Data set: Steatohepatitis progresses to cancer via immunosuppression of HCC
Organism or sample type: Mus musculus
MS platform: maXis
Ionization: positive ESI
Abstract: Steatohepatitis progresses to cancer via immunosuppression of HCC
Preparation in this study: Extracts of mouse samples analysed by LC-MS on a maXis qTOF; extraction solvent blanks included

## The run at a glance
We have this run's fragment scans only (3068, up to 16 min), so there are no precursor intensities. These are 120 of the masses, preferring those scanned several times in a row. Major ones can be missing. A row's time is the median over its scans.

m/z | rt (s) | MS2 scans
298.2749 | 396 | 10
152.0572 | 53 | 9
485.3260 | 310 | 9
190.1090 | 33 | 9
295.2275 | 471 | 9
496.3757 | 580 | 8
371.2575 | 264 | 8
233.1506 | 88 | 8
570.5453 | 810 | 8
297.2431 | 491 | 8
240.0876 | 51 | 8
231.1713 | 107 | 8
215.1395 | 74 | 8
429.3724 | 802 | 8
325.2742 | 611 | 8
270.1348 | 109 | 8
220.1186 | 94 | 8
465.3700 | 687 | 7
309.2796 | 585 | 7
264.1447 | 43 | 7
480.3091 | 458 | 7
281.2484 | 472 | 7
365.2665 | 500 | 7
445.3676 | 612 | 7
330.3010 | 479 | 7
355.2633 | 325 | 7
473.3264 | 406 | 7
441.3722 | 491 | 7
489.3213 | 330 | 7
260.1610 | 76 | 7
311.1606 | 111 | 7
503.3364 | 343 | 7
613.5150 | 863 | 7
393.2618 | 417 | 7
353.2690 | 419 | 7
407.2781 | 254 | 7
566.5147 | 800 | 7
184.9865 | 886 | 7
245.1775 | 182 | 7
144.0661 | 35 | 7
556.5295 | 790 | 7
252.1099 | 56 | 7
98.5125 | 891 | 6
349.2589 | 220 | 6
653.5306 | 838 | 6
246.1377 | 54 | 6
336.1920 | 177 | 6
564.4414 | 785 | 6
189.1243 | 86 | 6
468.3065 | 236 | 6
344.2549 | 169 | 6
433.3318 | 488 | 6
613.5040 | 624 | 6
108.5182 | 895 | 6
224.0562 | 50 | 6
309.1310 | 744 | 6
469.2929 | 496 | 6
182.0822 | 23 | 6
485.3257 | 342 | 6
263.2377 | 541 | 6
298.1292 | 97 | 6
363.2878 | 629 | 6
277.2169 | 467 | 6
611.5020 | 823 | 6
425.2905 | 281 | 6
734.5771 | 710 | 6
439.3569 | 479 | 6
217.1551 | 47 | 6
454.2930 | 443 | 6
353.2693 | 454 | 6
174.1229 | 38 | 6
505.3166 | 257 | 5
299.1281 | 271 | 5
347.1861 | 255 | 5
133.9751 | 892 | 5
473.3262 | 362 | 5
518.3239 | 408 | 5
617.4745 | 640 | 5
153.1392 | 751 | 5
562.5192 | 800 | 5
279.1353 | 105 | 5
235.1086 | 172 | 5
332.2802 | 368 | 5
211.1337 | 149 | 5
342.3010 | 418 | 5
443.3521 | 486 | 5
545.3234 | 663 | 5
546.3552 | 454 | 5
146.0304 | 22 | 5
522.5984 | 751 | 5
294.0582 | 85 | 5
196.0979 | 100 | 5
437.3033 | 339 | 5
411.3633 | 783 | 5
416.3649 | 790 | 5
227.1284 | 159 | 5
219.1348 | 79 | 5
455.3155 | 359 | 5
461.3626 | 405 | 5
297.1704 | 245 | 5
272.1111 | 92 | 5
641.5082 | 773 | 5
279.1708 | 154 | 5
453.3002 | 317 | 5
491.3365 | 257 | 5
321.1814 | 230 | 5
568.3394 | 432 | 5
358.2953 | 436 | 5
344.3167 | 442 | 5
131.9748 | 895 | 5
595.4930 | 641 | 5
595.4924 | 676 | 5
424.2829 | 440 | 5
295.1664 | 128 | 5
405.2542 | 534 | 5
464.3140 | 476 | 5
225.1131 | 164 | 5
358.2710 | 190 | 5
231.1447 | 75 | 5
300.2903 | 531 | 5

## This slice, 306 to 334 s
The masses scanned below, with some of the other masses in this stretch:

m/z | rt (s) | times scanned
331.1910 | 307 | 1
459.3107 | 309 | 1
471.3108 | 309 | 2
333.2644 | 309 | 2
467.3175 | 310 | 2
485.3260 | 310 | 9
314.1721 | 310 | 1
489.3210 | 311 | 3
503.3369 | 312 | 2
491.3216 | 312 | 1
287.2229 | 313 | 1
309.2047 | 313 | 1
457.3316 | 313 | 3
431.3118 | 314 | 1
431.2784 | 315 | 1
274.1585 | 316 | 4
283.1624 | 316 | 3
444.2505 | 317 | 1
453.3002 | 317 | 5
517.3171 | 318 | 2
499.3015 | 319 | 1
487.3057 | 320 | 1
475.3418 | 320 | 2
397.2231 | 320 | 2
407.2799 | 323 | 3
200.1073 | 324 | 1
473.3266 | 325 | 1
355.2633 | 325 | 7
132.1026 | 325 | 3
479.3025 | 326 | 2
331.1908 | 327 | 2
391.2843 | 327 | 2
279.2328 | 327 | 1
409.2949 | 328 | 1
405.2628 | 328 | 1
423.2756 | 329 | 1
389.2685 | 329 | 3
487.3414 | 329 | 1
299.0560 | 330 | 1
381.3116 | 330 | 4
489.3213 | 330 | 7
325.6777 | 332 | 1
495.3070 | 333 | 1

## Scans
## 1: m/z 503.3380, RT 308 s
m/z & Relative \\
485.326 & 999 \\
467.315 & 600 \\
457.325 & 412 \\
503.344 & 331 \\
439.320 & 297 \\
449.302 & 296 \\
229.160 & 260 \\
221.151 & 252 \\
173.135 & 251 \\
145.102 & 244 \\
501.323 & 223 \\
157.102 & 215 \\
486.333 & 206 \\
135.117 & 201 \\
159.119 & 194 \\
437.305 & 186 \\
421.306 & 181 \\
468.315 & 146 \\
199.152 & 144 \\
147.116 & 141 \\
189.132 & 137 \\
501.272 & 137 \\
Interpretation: Composition C30H47O6+; not identified further. (p = 0.98)

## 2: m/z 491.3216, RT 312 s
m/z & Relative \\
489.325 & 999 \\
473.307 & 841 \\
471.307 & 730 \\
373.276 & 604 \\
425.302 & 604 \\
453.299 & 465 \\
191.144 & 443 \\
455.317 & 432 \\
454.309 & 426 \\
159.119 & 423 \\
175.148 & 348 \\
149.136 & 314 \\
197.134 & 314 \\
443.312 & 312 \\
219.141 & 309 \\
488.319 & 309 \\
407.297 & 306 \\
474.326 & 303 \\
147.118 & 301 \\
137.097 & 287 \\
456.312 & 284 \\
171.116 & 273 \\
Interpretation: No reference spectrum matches. Formula: undetermined. Low-mass fragments fit 147.118 C11H15+.

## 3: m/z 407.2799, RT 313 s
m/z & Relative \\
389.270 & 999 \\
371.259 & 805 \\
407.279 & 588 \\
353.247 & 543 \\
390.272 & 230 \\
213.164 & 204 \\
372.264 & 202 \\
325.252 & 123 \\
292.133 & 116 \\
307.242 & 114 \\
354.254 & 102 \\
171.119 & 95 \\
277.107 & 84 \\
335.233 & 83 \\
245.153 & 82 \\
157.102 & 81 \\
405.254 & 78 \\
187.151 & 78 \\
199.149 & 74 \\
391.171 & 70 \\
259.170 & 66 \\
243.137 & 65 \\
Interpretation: Composition C24H39O5+; not identified further. (p = 1.00)

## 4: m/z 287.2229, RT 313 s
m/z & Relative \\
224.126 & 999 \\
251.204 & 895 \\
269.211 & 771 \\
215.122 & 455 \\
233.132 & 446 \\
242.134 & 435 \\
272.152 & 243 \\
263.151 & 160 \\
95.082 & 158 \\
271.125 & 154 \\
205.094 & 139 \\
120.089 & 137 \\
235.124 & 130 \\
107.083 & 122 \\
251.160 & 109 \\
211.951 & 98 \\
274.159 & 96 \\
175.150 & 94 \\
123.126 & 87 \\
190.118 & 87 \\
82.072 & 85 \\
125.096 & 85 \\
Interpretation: Tentative composition C16H31O4+. Much of the strong signal is not assigned to this ion.

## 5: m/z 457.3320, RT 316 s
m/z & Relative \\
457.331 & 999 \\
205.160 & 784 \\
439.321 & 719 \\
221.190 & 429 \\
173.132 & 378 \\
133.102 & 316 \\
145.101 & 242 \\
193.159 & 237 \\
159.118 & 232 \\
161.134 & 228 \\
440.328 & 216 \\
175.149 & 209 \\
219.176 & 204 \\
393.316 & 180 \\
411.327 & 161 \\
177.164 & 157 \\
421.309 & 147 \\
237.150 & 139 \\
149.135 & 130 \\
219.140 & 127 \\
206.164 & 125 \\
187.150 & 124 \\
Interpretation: Composition C29H45O4+; not identified further. (p = 1.00)

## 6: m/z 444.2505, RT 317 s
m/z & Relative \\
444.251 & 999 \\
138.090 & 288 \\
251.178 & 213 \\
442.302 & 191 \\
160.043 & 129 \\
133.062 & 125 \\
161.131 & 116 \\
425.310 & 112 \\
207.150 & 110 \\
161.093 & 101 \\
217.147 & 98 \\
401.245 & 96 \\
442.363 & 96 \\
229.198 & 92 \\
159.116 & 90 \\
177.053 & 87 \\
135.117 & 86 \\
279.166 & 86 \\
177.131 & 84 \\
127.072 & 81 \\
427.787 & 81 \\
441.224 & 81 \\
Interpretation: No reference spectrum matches. Formula: undetermined. Losses from the precursor: HNCO to 401.245. Low-mass fragments fit 135.117 C10H15+.

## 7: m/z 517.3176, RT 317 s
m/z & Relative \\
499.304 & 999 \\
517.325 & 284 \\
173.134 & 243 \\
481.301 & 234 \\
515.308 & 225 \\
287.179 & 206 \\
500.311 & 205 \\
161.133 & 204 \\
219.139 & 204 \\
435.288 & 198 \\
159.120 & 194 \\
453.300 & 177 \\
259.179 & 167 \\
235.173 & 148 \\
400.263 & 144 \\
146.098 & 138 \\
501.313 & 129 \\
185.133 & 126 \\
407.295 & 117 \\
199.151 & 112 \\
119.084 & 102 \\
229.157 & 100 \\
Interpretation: Ion C30H45O7+, likely [M+H]+ of C30H44O7; structure open. (p = 0.93)

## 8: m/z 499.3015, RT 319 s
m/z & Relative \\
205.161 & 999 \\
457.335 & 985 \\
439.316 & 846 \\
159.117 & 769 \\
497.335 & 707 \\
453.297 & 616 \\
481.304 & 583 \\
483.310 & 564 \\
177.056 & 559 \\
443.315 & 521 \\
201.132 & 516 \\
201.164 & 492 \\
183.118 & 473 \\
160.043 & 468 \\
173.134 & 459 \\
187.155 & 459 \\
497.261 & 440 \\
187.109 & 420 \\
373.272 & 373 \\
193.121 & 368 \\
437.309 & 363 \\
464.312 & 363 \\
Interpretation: Tentative composition C28H44NaO6+. The call may need more than this one scan. (p = 0.67)

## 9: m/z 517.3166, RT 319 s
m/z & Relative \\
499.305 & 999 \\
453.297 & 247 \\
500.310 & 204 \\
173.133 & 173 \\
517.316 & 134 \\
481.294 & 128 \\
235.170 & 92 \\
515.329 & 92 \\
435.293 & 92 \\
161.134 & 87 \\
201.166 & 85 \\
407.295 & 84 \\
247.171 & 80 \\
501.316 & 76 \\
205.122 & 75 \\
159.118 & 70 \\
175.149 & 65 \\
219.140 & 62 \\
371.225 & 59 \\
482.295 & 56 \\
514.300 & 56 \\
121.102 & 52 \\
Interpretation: Ion C30H45O7+, likely [M+H]+ of C30H44O7; structure open. (p = 0.94)

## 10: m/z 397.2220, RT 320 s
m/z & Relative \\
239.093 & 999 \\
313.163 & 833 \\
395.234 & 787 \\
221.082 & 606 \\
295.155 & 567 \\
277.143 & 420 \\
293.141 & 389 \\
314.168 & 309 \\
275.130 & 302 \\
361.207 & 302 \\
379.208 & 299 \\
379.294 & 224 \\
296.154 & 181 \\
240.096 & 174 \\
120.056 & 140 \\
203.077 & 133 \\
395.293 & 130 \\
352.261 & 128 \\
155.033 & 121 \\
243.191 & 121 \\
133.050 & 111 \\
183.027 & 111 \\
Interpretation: Tentative composition C21H33O7+. (p = 0.84)

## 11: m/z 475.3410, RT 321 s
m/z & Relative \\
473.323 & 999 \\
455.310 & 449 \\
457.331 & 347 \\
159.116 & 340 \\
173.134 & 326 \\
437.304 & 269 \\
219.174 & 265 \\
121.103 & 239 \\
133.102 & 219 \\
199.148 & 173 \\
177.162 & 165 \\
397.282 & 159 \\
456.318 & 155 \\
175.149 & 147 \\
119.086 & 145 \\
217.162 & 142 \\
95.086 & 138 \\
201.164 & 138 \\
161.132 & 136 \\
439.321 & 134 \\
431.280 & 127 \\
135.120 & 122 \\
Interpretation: Composition C29H47O5+; not identified further. This scan alone may not settle the call.

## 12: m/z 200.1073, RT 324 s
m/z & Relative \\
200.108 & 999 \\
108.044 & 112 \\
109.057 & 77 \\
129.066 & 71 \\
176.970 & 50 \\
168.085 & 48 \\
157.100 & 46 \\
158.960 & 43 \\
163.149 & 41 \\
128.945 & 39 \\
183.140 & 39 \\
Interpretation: Ion C13H14NO+, likely [M+H]+ of C13H13NO; structure open.

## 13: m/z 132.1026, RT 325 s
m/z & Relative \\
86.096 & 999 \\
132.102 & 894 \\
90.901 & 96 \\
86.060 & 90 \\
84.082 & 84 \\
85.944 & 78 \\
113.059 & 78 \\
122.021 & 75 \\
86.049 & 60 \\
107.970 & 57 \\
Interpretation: Ion C6H14NO2+, likely [M+H]+ of C6H13NO2; structure open. (p = 0.99). Likely class: Carboxylic acids and derivatives.
Chance of each structure for C6H13NO2 [M+H]+:
Leucine, CC(C)CC(N)C(=O)O: 0.18
Isoleucine, CCC(C)C(N)C(=O)O: 0.04
none of these: 0.78

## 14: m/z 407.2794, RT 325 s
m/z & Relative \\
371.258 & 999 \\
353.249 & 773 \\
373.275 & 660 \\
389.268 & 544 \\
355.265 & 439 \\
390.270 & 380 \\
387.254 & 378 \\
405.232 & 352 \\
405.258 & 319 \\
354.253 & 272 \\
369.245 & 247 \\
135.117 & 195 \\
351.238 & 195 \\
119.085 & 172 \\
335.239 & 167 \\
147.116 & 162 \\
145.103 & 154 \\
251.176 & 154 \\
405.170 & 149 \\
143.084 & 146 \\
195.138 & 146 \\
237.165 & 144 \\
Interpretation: Composition C24H39O5+; not identified further.

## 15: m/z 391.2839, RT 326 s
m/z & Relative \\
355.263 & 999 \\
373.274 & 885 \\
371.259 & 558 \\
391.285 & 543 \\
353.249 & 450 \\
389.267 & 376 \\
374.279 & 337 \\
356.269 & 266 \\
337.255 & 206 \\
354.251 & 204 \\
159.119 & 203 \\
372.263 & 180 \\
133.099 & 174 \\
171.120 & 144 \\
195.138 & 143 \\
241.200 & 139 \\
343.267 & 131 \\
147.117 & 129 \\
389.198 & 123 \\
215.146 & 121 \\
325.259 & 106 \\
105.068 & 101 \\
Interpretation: Composition C24H39O4+; not identified further.

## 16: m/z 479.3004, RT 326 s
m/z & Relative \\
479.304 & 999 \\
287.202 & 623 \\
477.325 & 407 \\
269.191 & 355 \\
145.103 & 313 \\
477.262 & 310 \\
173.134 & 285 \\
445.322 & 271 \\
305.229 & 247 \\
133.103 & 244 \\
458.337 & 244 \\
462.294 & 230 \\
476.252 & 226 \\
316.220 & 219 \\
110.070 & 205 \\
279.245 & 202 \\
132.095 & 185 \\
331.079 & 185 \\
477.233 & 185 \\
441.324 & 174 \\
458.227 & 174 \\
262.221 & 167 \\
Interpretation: Tentative composition C27H43O7+. Much of the strong signal is not assigned to this ion.

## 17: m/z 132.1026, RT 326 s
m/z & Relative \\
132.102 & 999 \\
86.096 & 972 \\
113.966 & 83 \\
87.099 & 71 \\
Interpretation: [M+H]+ of C6H13NO2; a weak lead is Leucine, CC(C)CC(N)C(=O)O or something close to it. (p = 0.61) Likely class: Carboxylic acids and derivatives.

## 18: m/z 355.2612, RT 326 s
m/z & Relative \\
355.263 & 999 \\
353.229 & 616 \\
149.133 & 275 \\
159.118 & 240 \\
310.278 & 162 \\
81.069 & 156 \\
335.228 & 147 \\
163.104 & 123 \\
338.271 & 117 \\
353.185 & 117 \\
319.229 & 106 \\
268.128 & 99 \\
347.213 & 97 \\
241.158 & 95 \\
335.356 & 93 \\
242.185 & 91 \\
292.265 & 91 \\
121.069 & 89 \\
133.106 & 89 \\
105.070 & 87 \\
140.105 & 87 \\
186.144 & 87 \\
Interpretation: Composition C24H35O2+; not identified further. This scan alone may not settle the call.

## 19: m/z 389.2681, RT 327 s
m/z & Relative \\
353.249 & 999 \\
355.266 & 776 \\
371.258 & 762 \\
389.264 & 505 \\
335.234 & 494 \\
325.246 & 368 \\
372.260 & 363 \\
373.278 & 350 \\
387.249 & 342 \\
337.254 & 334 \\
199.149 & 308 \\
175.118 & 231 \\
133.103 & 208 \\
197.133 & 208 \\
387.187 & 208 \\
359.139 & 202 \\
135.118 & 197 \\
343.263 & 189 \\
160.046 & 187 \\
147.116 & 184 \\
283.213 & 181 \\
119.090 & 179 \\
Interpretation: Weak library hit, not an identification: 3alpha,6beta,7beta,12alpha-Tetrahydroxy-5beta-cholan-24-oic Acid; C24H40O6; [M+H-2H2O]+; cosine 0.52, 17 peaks. Ranked ion formulas (unconfirmed): C24H37O4+ 0.93. Losses from the precursor: H2O to 371.258, 2 H2O to 353.249, CH2O2 to 343.263. Low-mass fragments fit 135.118 C10H15+.

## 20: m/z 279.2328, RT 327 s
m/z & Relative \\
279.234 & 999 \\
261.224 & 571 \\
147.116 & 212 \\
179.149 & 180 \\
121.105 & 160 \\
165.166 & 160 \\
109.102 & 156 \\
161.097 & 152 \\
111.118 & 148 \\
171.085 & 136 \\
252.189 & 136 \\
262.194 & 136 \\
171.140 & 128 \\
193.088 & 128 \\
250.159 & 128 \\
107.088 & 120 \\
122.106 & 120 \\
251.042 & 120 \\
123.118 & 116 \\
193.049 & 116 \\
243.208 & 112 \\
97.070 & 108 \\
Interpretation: Composition C18H31O2+; not identified further.

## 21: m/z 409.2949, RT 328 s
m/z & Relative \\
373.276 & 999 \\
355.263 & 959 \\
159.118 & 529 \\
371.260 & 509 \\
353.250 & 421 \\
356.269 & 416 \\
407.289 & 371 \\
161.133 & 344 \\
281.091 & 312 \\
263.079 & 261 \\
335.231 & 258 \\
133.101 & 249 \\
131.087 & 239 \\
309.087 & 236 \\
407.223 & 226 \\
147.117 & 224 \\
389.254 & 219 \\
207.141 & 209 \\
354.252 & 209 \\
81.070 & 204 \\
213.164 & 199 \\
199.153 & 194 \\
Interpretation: [M+H]+ of C24H40O5; probably Muricholic acid, CC(CCC(=O)O)C1CCC2C3C(O)C(O)C4CC(O)CCC4(C)C3CCC12C or a near isomer. (p = 0.76).
Chance of each structure for C24H40O5 [M+H]+:
Muricholic acid, CC(CCC(=O)O)C1CCC2C3C(O)C(O)C4CC(O)CCC4(C)C3CCC12C: 0.17
3alpha,11beta,12beta-Trihydroxy-5beta-cholan-24-oic Acid, CC(CCC(=O)O)C1CCC2C3CCC4CC(O)CCC4(C)C3C(O)C(O)C12C: 0.04
3beta,5alpha,6beta-Trihydroxycholan-24-oic Acid, CC(CCC(=O)O)C1CCC2C3CC(O)C4(O)CC(O)CCC4(C)C3CCC12C: 0.03
none of these: 0.76

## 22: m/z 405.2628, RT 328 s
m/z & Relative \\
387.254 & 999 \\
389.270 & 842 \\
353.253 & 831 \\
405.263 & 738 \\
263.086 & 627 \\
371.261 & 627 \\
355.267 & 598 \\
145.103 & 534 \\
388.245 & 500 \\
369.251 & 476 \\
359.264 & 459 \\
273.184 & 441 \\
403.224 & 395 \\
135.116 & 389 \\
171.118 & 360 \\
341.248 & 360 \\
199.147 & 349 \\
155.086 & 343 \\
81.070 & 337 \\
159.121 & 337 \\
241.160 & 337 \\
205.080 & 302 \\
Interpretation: Composition C24H37O5+; not identified further.

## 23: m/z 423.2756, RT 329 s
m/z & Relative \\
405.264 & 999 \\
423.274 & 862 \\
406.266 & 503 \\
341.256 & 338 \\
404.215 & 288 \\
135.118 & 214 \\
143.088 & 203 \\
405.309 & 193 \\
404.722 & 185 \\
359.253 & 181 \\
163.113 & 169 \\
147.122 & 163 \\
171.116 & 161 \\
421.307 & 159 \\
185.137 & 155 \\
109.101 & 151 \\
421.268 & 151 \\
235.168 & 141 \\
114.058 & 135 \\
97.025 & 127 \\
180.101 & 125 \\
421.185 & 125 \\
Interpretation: Composition C24H39O6+; not identified further. This scan alone may not settle the call.

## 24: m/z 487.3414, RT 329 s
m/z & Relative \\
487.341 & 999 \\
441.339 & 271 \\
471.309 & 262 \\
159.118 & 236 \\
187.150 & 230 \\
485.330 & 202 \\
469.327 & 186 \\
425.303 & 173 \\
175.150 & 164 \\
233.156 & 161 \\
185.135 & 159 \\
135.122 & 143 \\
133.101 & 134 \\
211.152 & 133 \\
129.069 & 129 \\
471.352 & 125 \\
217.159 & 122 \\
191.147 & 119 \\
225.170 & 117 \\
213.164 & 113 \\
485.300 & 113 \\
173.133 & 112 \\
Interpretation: Composition C30H47O5+; not identified further. (p = 0.99).
Chance of each structure for C30H46O5 [M+H]+:
Quillaic acid, CC1(C)CCC2(C(=O)O)C(O)CC3(C)C(=CCC4C5(C)CCC(O)C(C)(C=O)C5CCC43C)C2C1: 0.10
none of these: 0.90

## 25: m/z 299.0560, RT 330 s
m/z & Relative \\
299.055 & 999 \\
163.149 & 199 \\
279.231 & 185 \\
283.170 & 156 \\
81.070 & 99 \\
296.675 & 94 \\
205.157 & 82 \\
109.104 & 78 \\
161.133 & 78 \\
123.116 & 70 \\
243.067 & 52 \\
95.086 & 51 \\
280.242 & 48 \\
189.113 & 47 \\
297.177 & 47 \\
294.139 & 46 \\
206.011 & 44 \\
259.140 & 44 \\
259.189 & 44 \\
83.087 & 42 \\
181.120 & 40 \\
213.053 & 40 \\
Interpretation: Tentative composition C16H11O6+. This scan alone may not settle the call.

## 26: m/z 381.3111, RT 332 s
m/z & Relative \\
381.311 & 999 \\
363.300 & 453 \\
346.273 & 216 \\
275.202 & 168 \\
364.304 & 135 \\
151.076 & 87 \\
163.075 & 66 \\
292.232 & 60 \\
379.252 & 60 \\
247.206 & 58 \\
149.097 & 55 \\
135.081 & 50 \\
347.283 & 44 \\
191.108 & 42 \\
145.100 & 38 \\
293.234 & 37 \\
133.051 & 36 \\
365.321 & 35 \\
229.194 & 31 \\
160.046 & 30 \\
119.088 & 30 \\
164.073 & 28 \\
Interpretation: Tentative composition C22H41N2O3+. (p = 0.82)

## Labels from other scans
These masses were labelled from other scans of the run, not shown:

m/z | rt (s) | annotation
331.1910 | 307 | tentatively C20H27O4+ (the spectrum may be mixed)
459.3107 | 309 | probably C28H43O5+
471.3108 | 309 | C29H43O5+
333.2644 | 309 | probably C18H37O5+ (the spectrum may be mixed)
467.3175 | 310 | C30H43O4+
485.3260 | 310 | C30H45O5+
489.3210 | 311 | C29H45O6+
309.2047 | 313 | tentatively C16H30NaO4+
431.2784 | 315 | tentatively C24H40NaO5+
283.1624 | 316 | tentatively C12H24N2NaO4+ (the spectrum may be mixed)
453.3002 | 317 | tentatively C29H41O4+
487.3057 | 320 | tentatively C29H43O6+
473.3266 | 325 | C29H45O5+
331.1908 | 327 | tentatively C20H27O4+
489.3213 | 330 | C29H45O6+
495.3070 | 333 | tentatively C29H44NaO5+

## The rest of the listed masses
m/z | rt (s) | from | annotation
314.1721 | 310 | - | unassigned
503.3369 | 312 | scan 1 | C30H47O6+
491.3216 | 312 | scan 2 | unassigned
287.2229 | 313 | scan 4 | tentatively C16H31O4+ (the spectrum may be mixed)
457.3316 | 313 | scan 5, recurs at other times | C29H45O4+ (perhaps background, or a peak's tail)
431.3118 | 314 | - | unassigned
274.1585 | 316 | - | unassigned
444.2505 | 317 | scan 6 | unassigned
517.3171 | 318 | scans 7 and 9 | probably C30H44O7 [M+H]+
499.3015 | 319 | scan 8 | tentatively C28H44NaO6+
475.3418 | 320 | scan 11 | probably C29H47O5+
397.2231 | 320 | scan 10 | tentatively C21H33O7+
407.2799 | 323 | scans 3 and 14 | C24H39O5+
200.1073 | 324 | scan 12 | probably C13H13NO [M+H]+
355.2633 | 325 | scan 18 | probably C24H35O2+
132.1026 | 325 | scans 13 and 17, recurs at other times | tentatively Leucine or an isomer, C6H13NO2 [M+H]+ (perhaps background, or a peak's tail)
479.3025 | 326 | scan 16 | tentatively C27H43O7+ (the spectrum may be mixed)
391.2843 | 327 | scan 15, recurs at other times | probably C24H39O4+ (perhaps background, or a peak's tail)
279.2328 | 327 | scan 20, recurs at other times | probably C18H31O2+ (perhaps background, or a peak's tail)
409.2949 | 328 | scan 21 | likely Muricholic acid or an isomer, C24H40O5 [M+H]+
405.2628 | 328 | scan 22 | probably C24H37O5+
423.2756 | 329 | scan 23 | probably C24H39O6+
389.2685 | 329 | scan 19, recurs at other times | unassigned (perhaps background, or a peak's tail)
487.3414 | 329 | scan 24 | C30H47O5+
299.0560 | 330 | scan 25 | tentatively C16H11O6+
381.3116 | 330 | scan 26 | tentatively C22H41N2O3+
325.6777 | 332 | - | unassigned